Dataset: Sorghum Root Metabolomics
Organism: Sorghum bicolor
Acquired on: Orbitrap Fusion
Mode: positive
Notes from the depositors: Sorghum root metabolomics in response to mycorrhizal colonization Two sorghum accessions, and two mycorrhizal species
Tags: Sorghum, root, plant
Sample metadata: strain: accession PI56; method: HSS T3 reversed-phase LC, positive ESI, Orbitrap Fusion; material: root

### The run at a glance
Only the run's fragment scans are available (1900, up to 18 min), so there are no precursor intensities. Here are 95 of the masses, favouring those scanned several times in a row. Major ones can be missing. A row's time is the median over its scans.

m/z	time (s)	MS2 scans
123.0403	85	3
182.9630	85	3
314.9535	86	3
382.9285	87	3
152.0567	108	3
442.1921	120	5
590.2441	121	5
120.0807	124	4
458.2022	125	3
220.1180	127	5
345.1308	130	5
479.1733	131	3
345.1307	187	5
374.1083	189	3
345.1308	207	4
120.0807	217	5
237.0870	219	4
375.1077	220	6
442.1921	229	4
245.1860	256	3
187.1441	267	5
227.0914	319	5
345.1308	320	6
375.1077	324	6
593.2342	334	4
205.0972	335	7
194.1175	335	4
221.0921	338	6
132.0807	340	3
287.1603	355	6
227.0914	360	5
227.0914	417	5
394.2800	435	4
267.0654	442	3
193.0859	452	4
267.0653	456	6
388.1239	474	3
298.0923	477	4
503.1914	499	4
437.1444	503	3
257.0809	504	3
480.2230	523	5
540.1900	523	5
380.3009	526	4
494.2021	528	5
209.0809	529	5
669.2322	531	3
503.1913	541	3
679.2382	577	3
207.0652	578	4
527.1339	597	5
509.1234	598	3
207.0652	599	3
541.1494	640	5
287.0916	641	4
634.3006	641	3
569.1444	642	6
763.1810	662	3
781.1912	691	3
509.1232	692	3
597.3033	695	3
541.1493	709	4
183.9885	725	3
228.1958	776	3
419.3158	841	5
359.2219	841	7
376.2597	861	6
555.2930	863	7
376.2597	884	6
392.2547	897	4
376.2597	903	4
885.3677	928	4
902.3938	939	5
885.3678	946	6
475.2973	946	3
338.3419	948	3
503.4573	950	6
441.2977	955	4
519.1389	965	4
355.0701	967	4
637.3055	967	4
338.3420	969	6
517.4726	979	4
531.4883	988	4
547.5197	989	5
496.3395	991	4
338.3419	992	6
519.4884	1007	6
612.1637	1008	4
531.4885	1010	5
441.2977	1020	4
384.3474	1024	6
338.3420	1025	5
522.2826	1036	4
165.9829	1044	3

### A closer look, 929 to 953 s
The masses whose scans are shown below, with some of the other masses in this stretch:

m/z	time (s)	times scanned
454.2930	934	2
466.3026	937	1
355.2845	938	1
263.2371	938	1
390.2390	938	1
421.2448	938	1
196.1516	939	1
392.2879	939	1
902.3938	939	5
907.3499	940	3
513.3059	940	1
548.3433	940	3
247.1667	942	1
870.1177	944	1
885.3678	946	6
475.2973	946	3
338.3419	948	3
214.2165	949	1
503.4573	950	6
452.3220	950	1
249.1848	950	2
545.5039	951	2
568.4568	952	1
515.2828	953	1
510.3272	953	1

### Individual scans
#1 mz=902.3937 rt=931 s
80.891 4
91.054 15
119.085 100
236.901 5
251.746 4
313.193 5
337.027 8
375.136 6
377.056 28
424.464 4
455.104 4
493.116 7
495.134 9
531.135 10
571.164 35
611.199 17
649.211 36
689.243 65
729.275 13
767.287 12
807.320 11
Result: Best ion formula, uncertain: C53H62NO8P2+. This ion alone may not settle the call. Estimated probability 0.69.
Assigned peaks:
  91.054 C7H7+
  119.085 C9H11+
  375.136 C27H19O2+
  377.056 C21H14O5P+
  493.116 C23H27O8P2+
  495.134 C30H24O5P+
  531.135 C33H24O5P+
  689.243 C41H41NO5P2+•
  729.275 C44H45NO5P2+•
  767.287 C44H49O8P2+ loss of C9H13N
  807.320 C47H53O8P2+ loss of C6H9N

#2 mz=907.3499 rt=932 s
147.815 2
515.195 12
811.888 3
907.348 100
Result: Tentatively CC(C)(c1ccccc1)c1ccc(OP2(=O)OCC3(CO2)COP(=O)(Oc2ccc(C(C)(C)c4ccccc4)cc2C(C)(C)c2ccccc2)OC3)c(C(C)(C)c2ccccc2)c1 (C53H58O8P2, [M+Na]+). This ion alone may not settle the call. Estimated probability 0.52.

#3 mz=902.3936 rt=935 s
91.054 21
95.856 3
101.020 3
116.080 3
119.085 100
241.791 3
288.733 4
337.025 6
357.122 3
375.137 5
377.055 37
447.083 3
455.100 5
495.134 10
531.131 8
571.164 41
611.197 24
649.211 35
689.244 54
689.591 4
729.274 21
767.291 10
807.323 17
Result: Elutes with scan 2, and together they fit one molecule, C53H58O8P2, as [M+Na]+ there and [M+NH4]+ here. So this ion is probably C53H62NO8P2+.
Assigned peaks:
  91.054 C7H7+
  119.085 C9H11+
  337.025 C18H10O5P+
  375.137 C27H19O2+
  377.055 C21H14O5P+
  455.100 C20H25O8P2+
  495.134 C30H24O5P+
  531.131 C26H29O8P2+
  611.197 C39H32O5P+
  689.244 C41H41NO5P2+•
  729.274 C44H45NO5P2+•
  767.291 C47H47NO5P2+•
  807.323 C50H51NO5P2+•

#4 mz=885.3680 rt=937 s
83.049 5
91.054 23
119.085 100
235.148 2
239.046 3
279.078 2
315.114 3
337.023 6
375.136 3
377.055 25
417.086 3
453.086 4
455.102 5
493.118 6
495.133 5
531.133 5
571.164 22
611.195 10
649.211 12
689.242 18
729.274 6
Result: Tentatively CC(C)(c1ccccc1)c1ccc(OP2(=O)OCC3(CO2)COP(=O)(Oc2ccc(C(C)(C)c4ccccc4)cc2C(C)(C)c2ccccc2)OC3)c(C(C)(C)c2ccccc2)c1 (C53H58O8P2, [M+H]+). Estimated probability 0.58.
Ranked candidates for C53H58O8P2 [M+H]+:
  CC(C)(c1ccccc1)c1ccc(OP2(=O)OCC3(CO2)COP(=O)(Oc2ccc(C(C)(C)c4ccccc4)cc2C(C)(C)c2ccccc2)OC3)c(C(C)(C)c2ccccc2)c1: 0.58
  none of these: 0.42
Assigned peaks:
  83.049 C5H7O+
  91.054 C7H7+
  119.085 C9H11+
  337.023 C11H15O8P2+
  377.055 C14H19O8P2+
  493.118 C30H22O5P+
  495.133 C30H24O5P+
  729.274 C41H47O8P2+ loss of C12H12

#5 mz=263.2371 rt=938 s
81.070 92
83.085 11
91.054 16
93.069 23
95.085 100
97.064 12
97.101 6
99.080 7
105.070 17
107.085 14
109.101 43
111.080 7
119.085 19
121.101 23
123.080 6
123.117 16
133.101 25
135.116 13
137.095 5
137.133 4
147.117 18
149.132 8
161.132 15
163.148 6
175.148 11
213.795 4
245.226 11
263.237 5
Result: Ion formula C18H31O+; adduct and structure open. Estimated probability 1.00. Likely class: Fatty Acyls.
Assigned peaks:
  81.070 C6H9+ loss of C12H22O
  83.085 C6H11+ loss of C12H20O
  91.054 C7H7+ loss of C11H24O
  93.069 C7H9+ loss of C11H22O
  95.085 C7H11+ loss of C11H20O
  97.064 C6H9O+ loss of C12H22
  97.101 C7H13+ loss of C11H18O
  99.080 C6H11O+ loss of C12H20
  105.070 C8H9+ loss of C10H22O
  107.085 C8H11+ loss of C10H20O
  109.101 C8H13+ loss of C10H18O
  111.080 C7H11O+ loss of C11H20
  119.085 C9H11+ loss of C9H20O
  121.101 C9H13+ loss of C9H18O
  123.080 C8H11O+ loss of C10H20
  123.117 C9H15+ loss of C9H16O
  133.101 C10H13+ loss of C8H18O
  135.116 C10H15+ loss of C8H16O
  137.095 C9H13O+ loss of C9H18
  147.117 C11H15+ loss of C7H16O
  149.132 C11H17+ loss of C7H14O
  161.132 C12H17+ loss of C6H14O
  163.148 C12H19+ loss of C6H12O
  175.148 C13H19+ loss of C5H12O
  245.226 C18H29+ loss of H2O
  263.237 precursor

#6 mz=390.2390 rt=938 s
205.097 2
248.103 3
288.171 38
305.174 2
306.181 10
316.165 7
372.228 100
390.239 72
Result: C21H32N3O4+; most likely C21H31N3O4 as [M+H]+. No structure assigned. Estimated probability 0.95.
Ranked candidates for C21H31N3O4 [M+H]+:
  CC(C)(C)C(=O)Nc1cc(NC(=O)C(C)(C)C)c2c(c1O)C(C)(C)CC(=O)N2 (in silico): 0.10
  none of these: 0.90
Assigned peaks:
  288.171 C16H22N3O2+ loss of C5H10O2
  306.181 C16H24N3O3+ loss of C5H8O
  316.165 C17H22N3O3+ loss of C4H10O
  372.228 C21H30N3O3+ loss of H2O
  390.239 precursor

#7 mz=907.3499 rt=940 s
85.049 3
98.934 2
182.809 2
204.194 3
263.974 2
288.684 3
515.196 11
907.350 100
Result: Best ion formula, uncertain: C53H58NaO8P2+. This ion alone may not settle the call.

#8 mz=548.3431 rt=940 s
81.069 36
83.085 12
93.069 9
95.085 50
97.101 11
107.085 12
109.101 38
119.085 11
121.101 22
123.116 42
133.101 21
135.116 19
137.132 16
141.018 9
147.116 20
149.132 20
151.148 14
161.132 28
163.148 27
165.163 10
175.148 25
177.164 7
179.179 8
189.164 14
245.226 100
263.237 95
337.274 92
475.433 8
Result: C27H50NO10+; most likely C27H46O10 as [M+NH4]+. No structure assigned. Estimated probability 0.93. Likely class: Fatty Acyls.
Assigned peaks:
  81.069 C6H9+
  83.085 C6H11+
  93.069 C7H9+
  95.085 C7H11+
  97.101 C7H13+
  107.085 C8H11+
  109.101 C8H13+
  119.085 C9H11+
  121.101 C9H13+
  123.116 C9H15+
  133.101 C10H13+
  135.116 C10H15+
  137.132 C10H17+
  141.018 C6H5O4+
  147.116 C11H15+
  149.132 C11H17+
  151.148 C11H19+
  161.132 C12H17+
  163.148 C12H19+
  165.163 C12H21+
  175.148 C13H19+
  177.164 C13H21+
  179.179 C13H23+
  189.164 C14H21+
  245.226 C18H29+
  263.237 C18H31O+

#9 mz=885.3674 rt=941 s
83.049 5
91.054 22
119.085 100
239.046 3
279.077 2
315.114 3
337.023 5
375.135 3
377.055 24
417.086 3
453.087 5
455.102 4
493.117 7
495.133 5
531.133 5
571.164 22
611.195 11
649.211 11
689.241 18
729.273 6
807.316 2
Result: Tentatively CC(C)(c1ccccc1)c1ccc(OP2(=O)OCC3(CO2)COP(=O)(Oc2ccc(C(C)(C)c4ccccc4)cc2C(C)(C)c2ccccc2)OC3)c(C(C)(C)c2ccccc2)c1 (C53H58O8P2, [M+H]+). Estimated probability 0.58.
Ranked candidates for C53H58O8P2 [M+H]+:
  CC(C)(c1ccccc1)c1ccc(OP2(=O)OCC3(CO2)COP(=O)(Oc2ccc(C(C)(C)c4ccccc4)cc2C(C)(C)c2ccccc2)OC3)c(C(C)(C)c2ccccc2)c1: 0.58
  none of these: 0.42
Assigned peaks:
  83.049 C5H7O+
  91.054 C7H7+
  119.085 C9H11+
  337.023 C11H15O8P2+
  377.055 C14H19O8P2+
  453.087 C27H18O5P+
  455.102 C20H25O8P2+
  495.133 C23H29O8P2+
  729.273 C41H47O8P2+ loss of C12H12

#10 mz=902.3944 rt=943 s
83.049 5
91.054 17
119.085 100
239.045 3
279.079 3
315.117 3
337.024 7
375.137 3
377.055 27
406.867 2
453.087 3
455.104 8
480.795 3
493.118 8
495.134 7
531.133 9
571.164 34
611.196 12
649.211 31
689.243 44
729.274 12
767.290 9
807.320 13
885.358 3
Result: Comes out with scan 2, and together they fit one molecule, C53H58O8P2, as [M+Na]+ there and [M+NH4]+ here. That would make the ion C53H62NO8P2+.
Assigned peaks:
  83.049 C5H7O+
  91.054 C7H7+
  119.085 C9H11+
  337.024 C18H10O5P+
  377.055 C14H19O8P2+
  455.104 C27H20O5P+
  493.118 C30H22O5P+
  495.134 C30H24O5P+
  611.196 C39H32O5P+
  689.243 C41H41NO5P2+•
  729.274 C41H47O8P2+ loss of C12H15N
  807.320 C47H53O8P2+ loss of C6H9N

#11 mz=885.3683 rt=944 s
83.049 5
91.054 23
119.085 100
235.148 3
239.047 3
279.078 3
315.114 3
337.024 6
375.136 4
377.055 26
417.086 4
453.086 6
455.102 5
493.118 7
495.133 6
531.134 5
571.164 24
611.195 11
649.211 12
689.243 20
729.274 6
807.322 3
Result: Tentatively CC(C)(c1ccccc1)c1ccc(OP2(=O)OCC3(CO2)COP(=O)(Oc2ccc(C(C)(C)c4ccccc4)cc2C(C)(C)c2ccccc2)OC3)c(C(C)(C)c2ccccc2)c1 (C53H58O8P2, [M+H]+). Estimated probability 0.58.
Ranked candidates for C53H58O8P2 [M+H]+:
  CC(C)(c1ccccc1)c1ccc(OP2(=O)OCC3(CO2)COP(=O)(Oc2ccc(C(C)(C)c4ccccc4)cc2C(C)(C)c2ccccc2)OC3)c(C(C)(C)c2ccccc2)c1: 0.58
  none of these: 0.42
Assigned peaks:
  83.049 C5H7O+
  91.054 C7H7+
  119.085 C9H11+
  377.055 C14H19O8P2+
  453.086 C27H18O5P+
  493.118 C30H22O5P+
  531.134 C33H24O5P+

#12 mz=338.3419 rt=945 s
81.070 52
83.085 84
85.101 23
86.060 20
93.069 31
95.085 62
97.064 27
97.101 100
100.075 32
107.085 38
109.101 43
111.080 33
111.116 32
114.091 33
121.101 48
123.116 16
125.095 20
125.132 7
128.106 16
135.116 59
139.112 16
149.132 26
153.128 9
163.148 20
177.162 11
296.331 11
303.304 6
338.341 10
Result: C22H44NO+; most likely C22H43NO as [M+H]+. No structure assigned. Estimated probability 0.96. Likely class: Fatty Acyls.
Assigned peaks:
  81.070 C6H9+
  83.085 C6H11+
  85.101 C6H13+
  86.060 C4H8NO+
  93.069 C7H9+
  95.085 C7H11+
  97.064 C6H9O+
  97.101 C7H13+
  100.075 C5H10NO+
  107.085 C8H11+
  109.101 C8H13+
  111.080 C7H11O+
  111.116 C8H15+
  114.091 C6H12NO+
  121.101 C9H13+
  123.116 C9H15+
  125.095 C8H13O+
  125.132 C9H17+
  128.106 C7H14NO+
  135.116 C10H15+
  139.112 C9H15O+ loss of C13H29N
  149.132 C11H17+
  153.128 C10H17O+ loss of C12H27N
  163.148 C12H19+
  303.304 C22H39+ loss of H2O + NH3
  338.341 precursor

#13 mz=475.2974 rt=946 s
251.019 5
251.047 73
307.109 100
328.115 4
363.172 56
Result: Tentatively bis(2,4-ditert-butylphenyl) hydrogen phosphate, CC(C)(C)c1ccc(OP(=O)(O)Oc2ccc(C(C)(C)C)cc2C(C)(C)C)c(C(C)(C)C)c1 (C28H43O4P, [M+H]+). Estimated probability 0.58.
Ranked candidates for C28H43O4P [M+H]+:
  bis(2,4-ditert-butylphenyl) hydrogen phosphate, CC(C)(C)c1ccc(OP(=O)(O)Oc2ccc(C(C)(C)C)cc2C(C)(C)C)c(C(C)(C)C)c1: 0.58
  none of these: 0.42
Assigned peaks:
  251.047 C12H12O4P+
  307.109 C16H20O4P+ loss of C12H24
  363.172 C20H28O4P+ loss of C8H16

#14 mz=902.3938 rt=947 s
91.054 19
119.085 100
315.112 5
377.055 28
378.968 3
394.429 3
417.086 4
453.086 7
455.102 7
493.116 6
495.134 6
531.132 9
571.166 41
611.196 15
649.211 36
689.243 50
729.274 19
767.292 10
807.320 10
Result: This mass peaks at the same time as that of scan 2, and the two masses fit one molecule, C53H58O8P2, as [M+Na]+ there and [M+NH4]+ here. That would make the ion C53H62NO8P2+.
Assigned peaks:
  91.054 C7H7+
  119.085 C9H11+
  377.055 C14H19O8P2+
  417.086 C17H23O8P2+
  455.102 C20H25O8P2+
  493.116 C23H27O8P2+
  495.134 C30H24O5P+
  531.132 C26H29O8P2+
  571.166 C36H28O5P+
  611.196 C39H32O5P+
  689.243 C41H41NO5P2+•
  729.274 C41H47O8P2+ loss of C12H15N
  767.292 C47H47NO5P2+•
  807.320 C47H53O8P2+ loss of C6H9N

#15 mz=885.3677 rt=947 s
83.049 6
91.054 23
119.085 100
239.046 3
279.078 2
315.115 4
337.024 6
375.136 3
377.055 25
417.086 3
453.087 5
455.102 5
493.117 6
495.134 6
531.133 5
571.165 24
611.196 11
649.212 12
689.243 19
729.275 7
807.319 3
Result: Tentatively CC(C)(c1ccccc1)c1ccc(OP2(=O)OCC3(CO2)COP(=O)(Oc2ccc(C(C)(C)c4ccccc4)cc2C(C)(C)c2ccccc2)OC3)c(C(C)(C)c2ccccc2)c1 (C53H58O8P2, [M+H]+). Estimated probability 0.58.
Ranked candidates for C53H58O8P2 [M+H]+:
  CC(C)(c1ccccc1)c1ccc(OP2(=O)OCC3(CO2)COP(=O)(Oc2ccc(C(C)(C)c4ccccc4)cc2C(C)(C)c2ccccc2)OC3)c(C(C)(C)c2ccccc2)c1: 0.58
  none of these: 0.42
Assigned peaks:
  83.049 C5H7O+
  91.054 C7H7+
  119.085 C9H11+
  377.055 C14H19O8P2+
  453.087 C27H18O5P+
  455.102 C27H20O5P+
  495.134 C30H24O5P+
  571.165 C36H28O5P+
  611.196 C39H32O5P+
  649.212 C42H34O5P+
  689.243 C45H38O5P+

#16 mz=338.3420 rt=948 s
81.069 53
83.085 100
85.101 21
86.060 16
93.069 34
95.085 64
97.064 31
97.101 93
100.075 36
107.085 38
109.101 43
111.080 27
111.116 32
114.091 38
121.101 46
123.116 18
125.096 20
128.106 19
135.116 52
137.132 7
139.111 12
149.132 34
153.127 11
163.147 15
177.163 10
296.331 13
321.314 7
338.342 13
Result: C22H44NO+; most likely C22H43NO as [M+H]+. No structure assigned. Estimated probability 0.96. Likely class: Fatty Acyls.
Assigned peaks:
  81.069 C6H9+
  83.085 C6H11+
  85.101 C6H13+
  86.060 C4H8NO+
  93.069 C7H9+
  95.085 C7H11+
  97.064 C6H9O+
  97.101 C7H13+
  100.075 C5H10NO+
  107.085 C8H11+
  109.101 C8H13+
  111.080 C7H11O+
  111.116 C8H15+
  114.091 C6H12NO+
  121.101 C9H13+
  123.116 C9H15+
  125.096 C8H13O+
  128.106 C7H14NO+
  135.116 C10H15+
  137.132 C10H17+
  139.111 C9H15O+ loss of C13H29N
  149.132 C11H17+
  153.127 C10H17O+ loss of C12H27N
  163.147 C12H19+
  177.163 C13H21+
  296.331 C20H42N+ loss of C2H2O
  321.314 C22H41O+ loss of NH3
  338.342 precursor

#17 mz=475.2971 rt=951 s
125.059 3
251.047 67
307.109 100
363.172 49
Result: C28H44O4P+; most likely C28H43O4P as [M+H]+. No structure assigned. Estimated probability 0.87. Likely class: Organic phosphoric acids and derivatives.
Assigned peaks:
  251.047 C12H12O4P+
  307.109 C16H20O4P+ loss of C12H24

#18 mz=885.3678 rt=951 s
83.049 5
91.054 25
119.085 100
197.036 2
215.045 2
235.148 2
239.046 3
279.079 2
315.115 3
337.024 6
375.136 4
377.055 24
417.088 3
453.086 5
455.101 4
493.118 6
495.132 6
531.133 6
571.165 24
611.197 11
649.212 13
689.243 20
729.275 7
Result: Tentatively CC(C)(c1ccccc1)c1ccc(OP2(=O)OCC3(CO2)COP(=O)(Oc2ccc(C(C)(C)c4ccccc4)cc2C(C)(C)c2ccccc2)OC3)c(C(C)(C)c2ccccc2)c1 (C53H58O8P2, [M+H]+). Estimated probability 0.58.
Ranked candidates for C53H58O8P2 [M+H]+:
  CC(C)(c1ccccc1)c1ccc(OP2(=O)OCC3(CO2)COP(=O)(Oc2ccc(C(C)(C)c4ccccc4)cc2C(C)(C)c2ccccc2)OC3)c(C(C)(C)c2ccccc2)c1: 0.58
  none of these: 0.42
Assigned peaks:
  83.049 C5H7O+
  91.054 C7H7+
  119.085 C9H11+
  377.055 C21H14O5P+
  455.101 C20H25O8P2+
  493.118 C30H22O5P+
  495.132 C23H29O8P2+
  571.165 C36H28O5P+
  611.197 C39H32O5P+
  649.212 C42H34O5P+
  689.243 C45H38O5P+

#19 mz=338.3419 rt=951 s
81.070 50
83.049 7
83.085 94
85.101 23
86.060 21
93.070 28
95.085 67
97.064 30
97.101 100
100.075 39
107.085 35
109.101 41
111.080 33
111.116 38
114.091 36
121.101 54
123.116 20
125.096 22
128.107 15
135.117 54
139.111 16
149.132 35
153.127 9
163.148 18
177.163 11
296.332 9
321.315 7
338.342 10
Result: C22H44NO+; most likely C22H43NO as [M+H]+. No structure assigned. Estimated probability 0.97. Likely class: Fatty Acyls.
Assigned peaks:
  81.070 C6H9+
  83.049 C5H7O+
  83.085 C6H11+
  85.101 C6H13+
  86.060 C4H8NO+
  93.070 C7H9+
  95.085 C7H11+
  97.064 C6H9O+
  97.101 C7H13+
  100.075 C5H10NO+
  107.085 C8H11+
  109.101 C8H13+
  111.080 C7H11O+
  111.116 C8H15+
  114.091 C6H12NO+
  121.101 C9H13+
  123.116 C9H15+
  125.096 C8H13O+
  128.107 C7H14NO+
  135.117 C10H15+
  139.111 C9H15O+ loss of C13H29N
  149.132 C11H17+
  153.127 C10H17O+ loss of C12H27N
  163.148 C12H19+
  177.163 C13H21+
  321.315 C22H41O+ loss of NH3
  338.342 precursor

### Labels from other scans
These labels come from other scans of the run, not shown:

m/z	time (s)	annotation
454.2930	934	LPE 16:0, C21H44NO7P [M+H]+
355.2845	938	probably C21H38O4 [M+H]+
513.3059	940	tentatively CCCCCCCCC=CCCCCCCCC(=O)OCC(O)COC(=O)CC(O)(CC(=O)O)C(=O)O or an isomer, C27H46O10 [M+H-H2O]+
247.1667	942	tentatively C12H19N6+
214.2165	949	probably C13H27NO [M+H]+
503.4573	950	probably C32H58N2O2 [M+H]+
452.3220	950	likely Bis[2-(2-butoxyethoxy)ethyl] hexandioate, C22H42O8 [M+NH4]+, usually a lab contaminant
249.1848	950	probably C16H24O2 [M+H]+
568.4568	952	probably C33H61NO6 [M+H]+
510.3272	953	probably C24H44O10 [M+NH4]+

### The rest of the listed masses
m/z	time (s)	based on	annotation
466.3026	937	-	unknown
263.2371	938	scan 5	C18H31O+
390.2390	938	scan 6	probably C21H31N3O4 [M+H]+
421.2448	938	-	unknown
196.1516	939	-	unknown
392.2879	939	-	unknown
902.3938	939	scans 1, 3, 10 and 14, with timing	probably [M+NH4]+ of the molecule that gives 907.3499 (C53H58O8P2), usually a lab contaminant
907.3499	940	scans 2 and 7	tentatively CC(C)(c1ccccc1)c1ccc(OP2(=O)OCC3(CO2)COP(=O)(Oc2ccc(C(C)(C)c4ccccc4)cc2C(C)(C)c2ccccc2)OC3)c(C(C)(C)c2ccccc2)c1, C53H58O8P2 [M+Na]+, usually a lab contaminant
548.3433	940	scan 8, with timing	probably [M+NH4]+ of the molecule that gives 513.3059 (C27H46O10)
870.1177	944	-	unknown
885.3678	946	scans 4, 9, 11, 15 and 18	tentatively CC(C)(c1ccccc1)c1ccc(OP2(=O)OCC3(CO2)COP(=O)(Oc2ccc(C(C)(C)c4ccccc4)cc2C(C)(C)c2ccccc2)OC3)c(C(C)(C)c2ccccc2)c1, C53H58O8P2 [M+H]+, usually a lab contaminant
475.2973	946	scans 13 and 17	tentatively bis(2,4-ditert-butylphenyl) hydrogen phosphate, C28H43O4P [M+H]+, usually a lab contaminant
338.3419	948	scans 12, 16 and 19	probably C22H43NO [M+H]+
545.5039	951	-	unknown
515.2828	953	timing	probably [M+Na]+ of the molecule that gives 510.3272 (C24H44O10)

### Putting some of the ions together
- At 940 s, 2 masses probably come from one molecule, tentatively CC(C)(c1ccccc1)c1ccc(OP2(=O)OCC3(CO2)COP(=O)(Oc2ccc(C(C)(C)c4ccccc4)cc2C(C)(C)c2ccccc2)OC3)c(C(C)(C)c2ccccc2)c1 (C53H58O8P2), usually a lab contaminant: 907.3499 [M+Na]+ and 902.3938 [M+NH4]+.
- At 940 s, 2 masses probably come from one molecule, tentatively CCCCCCCCC=CCCCCCCCC(=O)OCC(O)COC(=O)CC(O)(CC(=O)O)C(=O)O or an isomer (C27H46O10): 513.3059 [M+H-H2O]+ and 548.3433 [M+NH4]+.
- At 953 s, 2 masses probably come from one molecule, C24H44O10: 510.3272 [M+NH4]+ and 515.2828 [M+Na]+.